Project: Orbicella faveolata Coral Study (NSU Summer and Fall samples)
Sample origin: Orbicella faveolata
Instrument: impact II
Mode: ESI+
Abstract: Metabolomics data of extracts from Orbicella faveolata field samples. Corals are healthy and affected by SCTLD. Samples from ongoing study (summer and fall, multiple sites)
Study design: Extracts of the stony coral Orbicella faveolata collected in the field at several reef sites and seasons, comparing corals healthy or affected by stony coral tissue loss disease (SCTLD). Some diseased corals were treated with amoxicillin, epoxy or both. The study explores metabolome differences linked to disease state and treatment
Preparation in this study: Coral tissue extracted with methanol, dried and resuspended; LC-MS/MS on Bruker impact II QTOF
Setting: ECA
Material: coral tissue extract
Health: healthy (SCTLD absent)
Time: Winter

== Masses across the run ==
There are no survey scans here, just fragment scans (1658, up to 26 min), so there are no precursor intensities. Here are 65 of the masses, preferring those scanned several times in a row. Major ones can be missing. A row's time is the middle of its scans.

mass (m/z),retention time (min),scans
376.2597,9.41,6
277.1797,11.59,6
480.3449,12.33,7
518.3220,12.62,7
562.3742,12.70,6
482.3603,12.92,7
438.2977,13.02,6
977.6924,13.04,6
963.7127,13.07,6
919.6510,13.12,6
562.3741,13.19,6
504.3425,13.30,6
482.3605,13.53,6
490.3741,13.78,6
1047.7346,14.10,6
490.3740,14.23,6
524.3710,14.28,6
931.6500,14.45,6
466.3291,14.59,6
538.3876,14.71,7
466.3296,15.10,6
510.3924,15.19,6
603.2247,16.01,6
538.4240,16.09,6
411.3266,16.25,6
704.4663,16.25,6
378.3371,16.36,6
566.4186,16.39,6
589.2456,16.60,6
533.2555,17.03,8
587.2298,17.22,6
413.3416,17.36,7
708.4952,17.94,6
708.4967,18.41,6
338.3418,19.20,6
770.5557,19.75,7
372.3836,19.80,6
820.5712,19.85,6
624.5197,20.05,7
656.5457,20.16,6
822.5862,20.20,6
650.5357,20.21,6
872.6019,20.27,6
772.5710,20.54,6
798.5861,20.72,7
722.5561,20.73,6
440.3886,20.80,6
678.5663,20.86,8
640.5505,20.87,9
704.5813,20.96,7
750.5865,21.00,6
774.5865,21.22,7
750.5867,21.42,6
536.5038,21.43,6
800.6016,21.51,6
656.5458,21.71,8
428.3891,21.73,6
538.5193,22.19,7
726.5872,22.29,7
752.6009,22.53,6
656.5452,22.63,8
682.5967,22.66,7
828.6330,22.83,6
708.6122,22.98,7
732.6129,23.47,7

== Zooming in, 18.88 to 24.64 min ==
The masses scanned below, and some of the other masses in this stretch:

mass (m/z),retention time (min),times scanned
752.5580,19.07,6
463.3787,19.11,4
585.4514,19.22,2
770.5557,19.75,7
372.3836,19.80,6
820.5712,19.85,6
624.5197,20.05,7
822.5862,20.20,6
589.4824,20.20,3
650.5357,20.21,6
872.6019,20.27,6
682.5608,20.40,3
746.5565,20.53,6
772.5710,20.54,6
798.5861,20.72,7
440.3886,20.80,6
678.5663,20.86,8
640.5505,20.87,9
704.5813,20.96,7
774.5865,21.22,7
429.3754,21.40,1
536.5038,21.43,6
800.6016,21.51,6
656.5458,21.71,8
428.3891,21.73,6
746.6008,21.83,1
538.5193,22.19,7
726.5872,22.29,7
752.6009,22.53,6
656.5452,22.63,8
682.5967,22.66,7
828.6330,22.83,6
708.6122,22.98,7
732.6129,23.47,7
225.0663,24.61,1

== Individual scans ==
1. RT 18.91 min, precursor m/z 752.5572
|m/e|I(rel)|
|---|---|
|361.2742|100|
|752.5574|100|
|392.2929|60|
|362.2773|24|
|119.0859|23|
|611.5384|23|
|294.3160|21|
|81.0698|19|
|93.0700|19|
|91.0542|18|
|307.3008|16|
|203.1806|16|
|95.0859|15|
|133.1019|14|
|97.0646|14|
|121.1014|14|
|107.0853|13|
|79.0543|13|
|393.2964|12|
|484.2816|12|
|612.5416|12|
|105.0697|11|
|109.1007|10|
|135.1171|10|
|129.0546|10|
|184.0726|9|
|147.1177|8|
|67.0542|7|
Ion formula C43H79NO7P+; adduct and structure open. Likely class: Glycerophospholipids.
Assigned peaks: 752.5574 precursor | 611.5384 C41H71O3+ (C2H8NO4P lost) | 484.2816 C25H43NO6P+ | 392.2929 C20H43NO4P+ | 361.2742 C23H37O3+ | 307.3008 C21H39O+ | 294.3160 C20H40N+ | 147.1177 C11H15+ | 135.1171 C10H15+ | 133.1019 C10H13+ | 129.0546 C6H9O3+ | 121.1014 C9H13+ | 119.0859 C9H11+ | 109.1007 C8H13+ | 107.0853 C8H11+ | 105.0697 C8H9+ | 97.0646 C6H9O+ | 95.0859 C7H11+ | 93.0700 C7H9+ | 91.0542 C7H7+ | 81.0698 C6H9+ | 79.0543 C6H7+ | 67.0542 C5H7+

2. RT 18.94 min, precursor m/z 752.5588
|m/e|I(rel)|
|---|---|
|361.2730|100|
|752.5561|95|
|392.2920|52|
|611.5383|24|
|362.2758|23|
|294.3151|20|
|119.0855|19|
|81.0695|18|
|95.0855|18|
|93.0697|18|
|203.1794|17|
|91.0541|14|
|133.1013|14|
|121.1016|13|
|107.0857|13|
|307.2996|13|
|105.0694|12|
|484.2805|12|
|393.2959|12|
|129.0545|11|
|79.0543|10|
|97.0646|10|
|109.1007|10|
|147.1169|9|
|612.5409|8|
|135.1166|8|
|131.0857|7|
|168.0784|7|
Ion formula C43H79NO7P+; adduct and structure open. Likely class: Glycerophospholipids.
Assigned peaks: 752.5561 precursor | 611.5383 C41H71O3+ (C2H8NO4P lost) | 484.2805 C25H43NO6P+ | 392.2920 C20H43NO4P+ | 361.2730 C23H37O3+ | 307.2996 C21H39O+ | 294.3151 C20H40N+ | 203.1794 C15H23+ | 168.0784 C5H15NO3P+ | 147.1169 C11H15+ | 135.1166 C10H15+ | 133.1013 C10H13+ | 131.0857 C10H11+ | 129.0545 C6H9O3+ | 121.1016 C9H13+ | 119.0855 C9H11+ | 109.1007 C8H13+ | 107.0857 C8H11+ | 105.0694 C8H9+ | 97.0646 C6H9O+ | 95.0855 C7H11+ | 93.0697 C7H9+ | 91.0541 C7H7+ | 81.0695 C6H9+ | 79.0543 C6H7+

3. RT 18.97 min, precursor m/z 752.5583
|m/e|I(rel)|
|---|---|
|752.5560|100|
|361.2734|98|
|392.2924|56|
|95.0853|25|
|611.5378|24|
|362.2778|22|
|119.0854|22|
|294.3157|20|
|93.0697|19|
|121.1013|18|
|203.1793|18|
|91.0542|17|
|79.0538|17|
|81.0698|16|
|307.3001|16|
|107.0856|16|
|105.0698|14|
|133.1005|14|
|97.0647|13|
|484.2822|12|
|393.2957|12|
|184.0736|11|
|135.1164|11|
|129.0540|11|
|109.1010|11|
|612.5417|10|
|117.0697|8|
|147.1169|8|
Ion formula C43H79NO7P+; adduct and structure open. Likely class: Glycerophospholipids.
Assigned peaks: 752.5560 precursor | 611.5378 C41H71O3+ (C2H8NO4P lost) | 484.2822 C25H43NO6P+ | 392.2924 C20H43NO4P+ | 361.2734 C23H37O3+ | 307.3001 C21H39O+ | 294.3157 C20H40N+ | 203.1793 C15H23+ | 147.1169 C11H15+ | 135.1164 C10H15+ | 133.1005 C10H13+ | 129.0540 C6H9O3+ | 121.1013 C9H13+ | 119.0854 C9H11+ | 117.0697 C9H9+ | 109.1010 C8H13+ | 107.0856 C8H11+ | 105.0698 C8H9+ | 97.0647 C6H9O+ | 95.0853 C7H11+ | 93.0697 C7H9+ | 91.0542 C7H7+ | 81.0698 C6H9+ | 79.0538 C6H7+

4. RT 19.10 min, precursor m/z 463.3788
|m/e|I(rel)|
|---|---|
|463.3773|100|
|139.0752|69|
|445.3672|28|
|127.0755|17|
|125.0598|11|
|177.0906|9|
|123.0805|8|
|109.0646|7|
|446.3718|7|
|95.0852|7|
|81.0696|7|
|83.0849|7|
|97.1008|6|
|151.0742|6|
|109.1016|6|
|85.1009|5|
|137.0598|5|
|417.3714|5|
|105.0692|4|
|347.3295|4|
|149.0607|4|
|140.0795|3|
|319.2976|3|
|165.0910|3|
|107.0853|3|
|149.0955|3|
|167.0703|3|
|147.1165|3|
Ion formula C29H51O4+; adduct and structure open.
Assigned peaks: 463.3773 precursor | 445.3672 C29H49O3+ (H2O lost) | 417.3714 C28H49O2+ (CH2O2 lost) | 347.3295 C24H43O+ (C5H8O3 lost) | 177.0906 C11H13O2+ | 167.0703 C9H11O3+ | 165.0910 C10H13O2+ | 149.0955 C10H13O+ | 149.0607 C9H9O2+ | 139.0752 C8H11O2+ | 137.0598 C8H9O2+ | 127.0755 C7H11O2+ | 125.0598 C7H9O2+ | 123.0805 C8H11O+ | 109.1016 C8H13+ | 109.0646 C7H9O+ | 107.0853 C8H11+ | 105.0692 C8H9+ | 97.1008 C7H13+ | 95.0852 C7H11+ | 85.1009 C6H13+ | 83.0849 C6H11+ | 81.0696 C6H9+

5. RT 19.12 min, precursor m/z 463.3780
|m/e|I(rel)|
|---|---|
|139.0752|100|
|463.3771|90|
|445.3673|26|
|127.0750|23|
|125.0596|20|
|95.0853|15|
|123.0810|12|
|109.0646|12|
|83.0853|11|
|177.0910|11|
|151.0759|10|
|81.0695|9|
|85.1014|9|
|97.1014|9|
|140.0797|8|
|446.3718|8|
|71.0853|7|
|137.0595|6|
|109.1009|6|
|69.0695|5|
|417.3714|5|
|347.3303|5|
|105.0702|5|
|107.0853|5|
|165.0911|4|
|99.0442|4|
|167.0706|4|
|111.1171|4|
Ion formula C29H51O4+; adduct and structure open.
Assigned peaks: 463.3771 precursor | 445.3673 C29H49O3+ (H2O lost) | 417.3714 C28H49O2+ (CH2O2 lost) | 347.3303 C24H43O+ (C5H8O3 lost) | 177.0910 C11H13O2+ | 167.0706 C9H11O3+ | 165.0911 C10H13O2+ | 151.0759 C9H11O2+ | 139.0752 C8H11O2+ | 137.0595 C8H9O2+ | 127.0750 C7H11O2+ | 125.0596 C7H9O2+ | 123.0810 C8H11O+ | 109.1009 C8H13+ | 109.0646 C7H9O+ | 107.0853 C8H11+ | 105.0702 C8H9+ | 99.0442 C5H7O2+ | 97.1014 C7H13+ | 95.0853 C7H11+ | 85.1014 C6H13+ | 83.0853 C6H11+ | 81.0695 C6H9+ | 71.0853 C5H11+ | 69.0695 C5H9+

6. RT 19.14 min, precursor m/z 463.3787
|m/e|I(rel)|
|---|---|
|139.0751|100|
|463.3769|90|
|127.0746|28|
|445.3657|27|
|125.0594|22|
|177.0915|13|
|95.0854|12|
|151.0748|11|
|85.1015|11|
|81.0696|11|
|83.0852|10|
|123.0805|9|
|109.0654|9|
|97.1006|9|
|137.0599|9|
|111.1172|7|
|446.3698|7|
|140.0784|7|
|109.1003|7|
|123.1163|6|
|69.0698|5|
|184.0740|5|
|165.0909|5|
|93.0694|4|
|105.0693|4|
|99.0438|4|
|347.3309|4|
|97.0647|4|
Ion formula C29H51O4+; adduct and structure open.
Assigned peaks: 463.3769 precursor | 445.3657 C29H49O3+ (H2O lost) | 347.3309 C24H43O+ (C5H8O3 lost) | 177.0915 C11H13O2+ | 165.0909 C10H13O2+ | 151.0748 C9H11O2+ | 139.0751 C8H11O2+ | 137.0599 C8H9O2+ | 127.0746 C7H11O2+ | 125.0594 C7H9O2+ | 123.1163 C9H15+ | 123.0805 C8H11O+ | 111.1172 C8H15+ | 109.1003 C8H13+ | 109.0654 C7H9O+ | 105.0693 C8H9+ | 99.0438 C5H7O2+ | 97.1006 C7H13+ | 95.0854 C7H11+ | 93.0694 C7H9+ | 85.1015 C6H13+ | 83.0852 C6H11+ | 81.0696 C6H9+ | 69.0698 C5H9+

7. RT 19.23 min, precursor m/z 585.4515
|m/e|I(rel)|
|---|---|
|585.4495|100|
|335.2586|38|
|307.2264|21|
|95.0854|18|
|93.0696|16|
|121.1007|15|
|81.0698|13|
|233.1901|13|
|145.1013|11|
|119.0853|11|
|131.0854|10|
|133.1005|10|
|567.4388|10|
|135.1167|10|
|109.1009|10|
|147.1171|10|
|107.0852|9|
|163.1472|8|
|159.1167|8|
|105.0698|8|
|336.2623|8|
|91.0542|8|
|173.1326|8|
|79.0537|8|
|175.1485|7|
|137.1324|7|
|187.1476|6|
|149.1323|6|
Ion formula probably C37H61O5+.
Assigned peaks: 585.4495 precursor | 567.4388 C37H59O4+ (H2O lost) | 335.2586 C21H35O3+ | 307.2264 C19H31O3+ | 233.1901 C16H25O+ | 187.1476 C14H19+ | 175.1485 C13H19+ | 173.1326 C13H17+ | 163.1472 C12H19+ | 159.1167 C12H15+ | 149.1323 C11H17+ | 147.1171 C11H15+ | 145.1013 C11H13+ | 137.1324 C10H17+ | 135.1167 C10H15+ | 133.1005 C10H13+ | 131.0854 C10H11+ | 121.1007 C9H13+ | 119.0853 C9H11+ | 109.1009 C8H13+ | 107.0852 C8H11+ | 105.0698 C8H9+ | 95.0854 C7H11+ | 93.0696 C7H9+ | 91.0542 C7H7+ | 81.0698 C6H9+ | 79.0537 C6H7+

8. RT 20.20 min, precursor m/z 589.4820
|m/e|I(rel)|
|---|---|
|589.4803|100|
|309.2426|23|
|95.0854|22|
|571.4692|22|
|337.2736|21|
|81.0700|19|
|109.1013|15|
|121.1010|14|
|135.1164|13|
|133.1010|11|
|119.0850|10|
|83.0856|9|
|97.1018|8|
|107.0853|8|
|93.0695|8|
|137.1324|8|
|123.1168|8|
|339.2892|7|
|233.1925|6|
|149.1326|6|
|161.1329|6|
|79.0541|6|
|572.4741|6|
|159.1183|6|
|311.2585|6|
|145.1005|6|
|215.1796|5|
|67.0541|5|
Ion formula probably C37H65O5+.
Assigned peaks: 589.4803 precursor | 339.2892 C21H39O3+ | 337.2736 C21H37O3+ | 311.2585 C19H35O3+ | 309.2426 C19H33O3+ | 215.1796 C16H23+ | 161.1329 C12H17+ | 149.1326 C11H17+ | 145.1005 C11H13+ | 137.1324 C10H17+ | 135.1164 C10H15+ | 133.1010 C10H13+ | 123.1168 C9H15+ | 121.1010 C9H13+ | 119.0850 C9H11+ | 109.1013 C8H13+ | 107.0853 C8H11+ | 97.1018 C7H13+ | 95.0854 C7H11+ | 93.0695 C7H9+ | 83.0856 C6H11+ | 81.0700 C6H9+ | 79.0541 C6H7+ | 67.0541 C5H7+

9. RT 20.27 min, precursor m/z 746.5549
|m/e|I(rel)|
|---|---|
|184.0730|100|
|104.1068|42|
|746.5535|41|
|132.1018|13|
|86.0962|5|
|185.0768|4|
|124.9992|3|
Low-mass fragments fit 132.1018 C6H14NO2+, 104.1068 C5H14NO+, 86.0962 C5H12N+. Commonly read as 104.1068 (choline), though other structures fit.

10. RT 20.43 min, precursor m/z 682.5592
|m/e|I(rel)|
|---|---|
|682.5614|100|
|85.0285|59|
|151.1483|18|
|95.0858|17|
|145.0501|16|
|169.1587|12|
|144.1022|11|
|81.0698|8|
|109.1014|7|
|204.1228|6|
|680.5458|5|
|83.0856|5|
Low-mass fragments fit 169.1587 C11H21O+, 151.1483 C11H19+, 144.1022 C7H14NO2+, 109.1014 C8H13+, 95.0858 C7H11+, 85.0285 C4H5O2+, 83.0856 C6H11+, 81.0698 C6H9+. Ranked ion formulas (unconfirmed): C40H76NO7+ 0.45.

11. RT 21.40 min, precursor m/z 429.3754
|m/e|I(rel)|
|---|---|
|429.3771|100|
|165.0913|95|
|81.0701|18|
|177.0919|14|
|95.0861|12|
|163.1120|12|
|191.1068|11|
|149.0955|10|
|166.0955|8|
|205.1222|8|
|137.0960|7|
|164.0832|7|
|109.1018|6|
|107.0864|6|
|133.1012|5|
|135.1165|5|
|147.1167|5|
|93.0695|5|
Low-mass fragments fit 163.1120 C11H15O+, 147.1167 C11H15+, 137.0960 C9H13O+, 135.1165 C10H15+, 133.1012 C10H13+, 109.1018 C8H13+, 95.0861 C7H11+, 93.0695 C7H9+, 81.0701 C6H9+.

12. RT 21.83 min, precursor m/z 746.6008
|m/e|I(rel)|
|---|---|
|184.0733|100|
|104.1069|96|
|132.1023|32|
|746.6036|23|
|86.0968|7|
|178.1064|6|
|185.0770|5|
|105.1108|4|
Low-mass fragments fit 132.1023 C6H14NO2+, 104.1069 C5H14NO+, 86.0968 C5H12N+. Commonly read as 104.1069 (choline), though other structures fit.

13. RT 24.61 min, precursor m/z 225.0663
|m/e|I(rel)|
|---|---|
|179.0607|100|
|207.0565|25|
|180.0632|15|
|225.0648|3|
[M+H]+ of C13H8N2O2; best candidate, uncertain: phenazine-1-carboxylic acid, O=C(O)c1cccc2nc3ccccc3nc12. The call may need more than this one scan.
Candidates for C13H8N2O2 [M+H]+, with the chance of each: phenazine-1-carboxylic acid, O=C(O)c1cccc2nc3ccccc3nc12, p=0.56 | something else, p=0.44
Assigned peaks: 225.0648 precursor | 179.0607 C12H7N2+ (CH2O2 lost)

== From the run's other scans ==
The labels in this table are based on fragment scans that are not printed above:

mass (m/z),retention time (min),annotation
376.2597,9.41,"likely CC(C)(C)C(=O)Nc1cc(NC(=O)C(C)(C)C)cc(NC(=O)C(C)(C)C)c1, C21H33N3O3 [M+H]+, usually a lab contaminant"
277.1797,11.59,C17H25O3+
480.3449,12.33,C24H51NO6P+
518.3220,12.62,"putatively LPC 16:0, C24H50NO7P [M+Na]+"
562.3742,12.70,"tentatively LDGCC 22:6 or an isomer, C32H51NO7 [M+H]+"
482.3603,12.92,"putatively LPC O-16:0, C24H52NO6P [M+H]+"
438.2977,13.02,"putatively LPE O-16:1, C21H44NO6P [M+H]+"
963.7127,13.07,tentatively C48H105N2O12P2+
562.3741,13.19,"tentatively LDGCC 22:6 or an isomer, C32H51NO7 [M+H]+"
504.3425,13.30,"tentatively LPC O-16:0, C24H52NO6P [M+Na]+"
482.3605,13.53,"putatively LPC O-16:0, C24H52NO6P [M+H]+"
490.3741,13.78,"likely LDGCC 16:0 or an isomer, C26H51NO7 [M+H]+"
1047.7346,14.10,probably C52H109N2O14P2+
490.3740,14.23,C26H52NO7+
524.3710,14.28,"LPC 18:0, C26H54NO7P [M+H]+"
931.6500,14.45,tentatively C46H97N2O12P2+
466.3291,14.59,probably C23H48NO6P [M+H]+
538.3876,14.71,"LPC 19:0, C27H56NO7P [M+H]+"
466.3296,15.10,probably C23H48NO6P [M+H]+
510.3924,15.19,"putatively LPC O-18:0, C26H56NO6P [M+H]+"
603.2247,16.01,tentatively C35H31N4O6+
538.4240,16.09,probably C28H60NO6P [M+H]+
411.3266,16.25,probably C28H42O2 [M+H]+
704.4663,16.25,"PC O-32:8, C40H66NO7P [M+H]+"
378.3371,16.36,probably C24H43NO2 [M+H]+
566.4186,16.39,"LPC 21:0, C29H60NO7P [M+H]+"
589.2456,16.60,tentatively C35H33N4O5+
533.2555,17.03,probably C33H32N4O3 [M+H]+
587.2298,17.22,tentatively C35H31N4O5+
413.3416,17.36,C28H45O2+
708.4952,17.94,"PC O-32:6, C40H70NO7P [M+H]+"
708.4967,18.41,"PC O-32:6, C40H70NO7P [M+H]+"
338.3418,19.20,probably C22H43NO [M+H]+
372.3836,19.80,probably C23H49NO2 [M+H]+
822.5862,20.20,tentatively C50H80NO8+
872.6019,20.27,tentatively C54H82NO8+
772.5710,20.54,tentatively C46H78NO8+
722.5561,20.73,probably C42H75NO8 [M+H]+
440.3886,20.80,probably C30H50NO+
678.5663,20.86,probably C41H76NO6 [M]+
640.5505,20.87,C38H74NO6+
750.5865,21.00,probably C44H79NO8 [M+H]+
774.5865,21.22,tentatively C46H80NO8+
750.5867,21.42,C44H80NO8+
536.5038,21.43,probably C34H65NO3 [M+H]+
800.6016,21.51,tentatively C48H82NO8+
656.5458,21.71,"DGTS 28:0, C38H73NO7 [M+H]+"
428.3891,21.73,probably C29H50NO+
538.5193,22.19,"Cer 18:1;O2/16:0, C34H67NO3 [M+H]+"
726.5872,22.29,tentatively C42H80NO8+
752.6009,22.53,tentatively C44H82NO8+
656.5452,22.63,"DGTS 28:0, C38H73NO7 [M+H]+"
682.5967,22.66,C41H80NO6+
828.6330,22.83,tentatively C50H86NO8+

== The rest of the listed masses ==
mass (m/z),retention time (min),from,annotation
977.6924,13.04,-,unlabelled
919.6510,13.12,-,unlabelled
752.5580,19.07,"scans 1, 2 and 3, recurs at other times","C43H79NO7P+ (perhaps background, or a peak's tail)"
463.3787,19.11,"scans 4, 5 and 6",C29H51O4+
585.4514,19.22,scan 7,tentatively C37H61O5+
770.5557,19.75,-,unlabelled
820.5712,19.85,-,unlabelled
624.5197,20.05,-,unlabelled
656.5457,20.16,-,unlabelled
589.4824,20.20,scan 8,tentatively C37H65O5+
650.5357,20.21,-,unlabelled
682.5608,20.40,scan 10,unlabelled
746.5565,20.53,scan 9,unlabelled
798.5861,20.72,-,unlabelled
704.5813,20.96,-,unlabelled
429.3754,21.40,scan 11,unlabelled
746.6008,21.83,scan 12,unlabelled
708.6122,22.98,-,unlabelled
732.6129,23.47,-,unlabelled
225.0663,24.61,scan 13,"tentatively phenazine-1-carboxylic acid, C13H8N2O2 [M+H]+"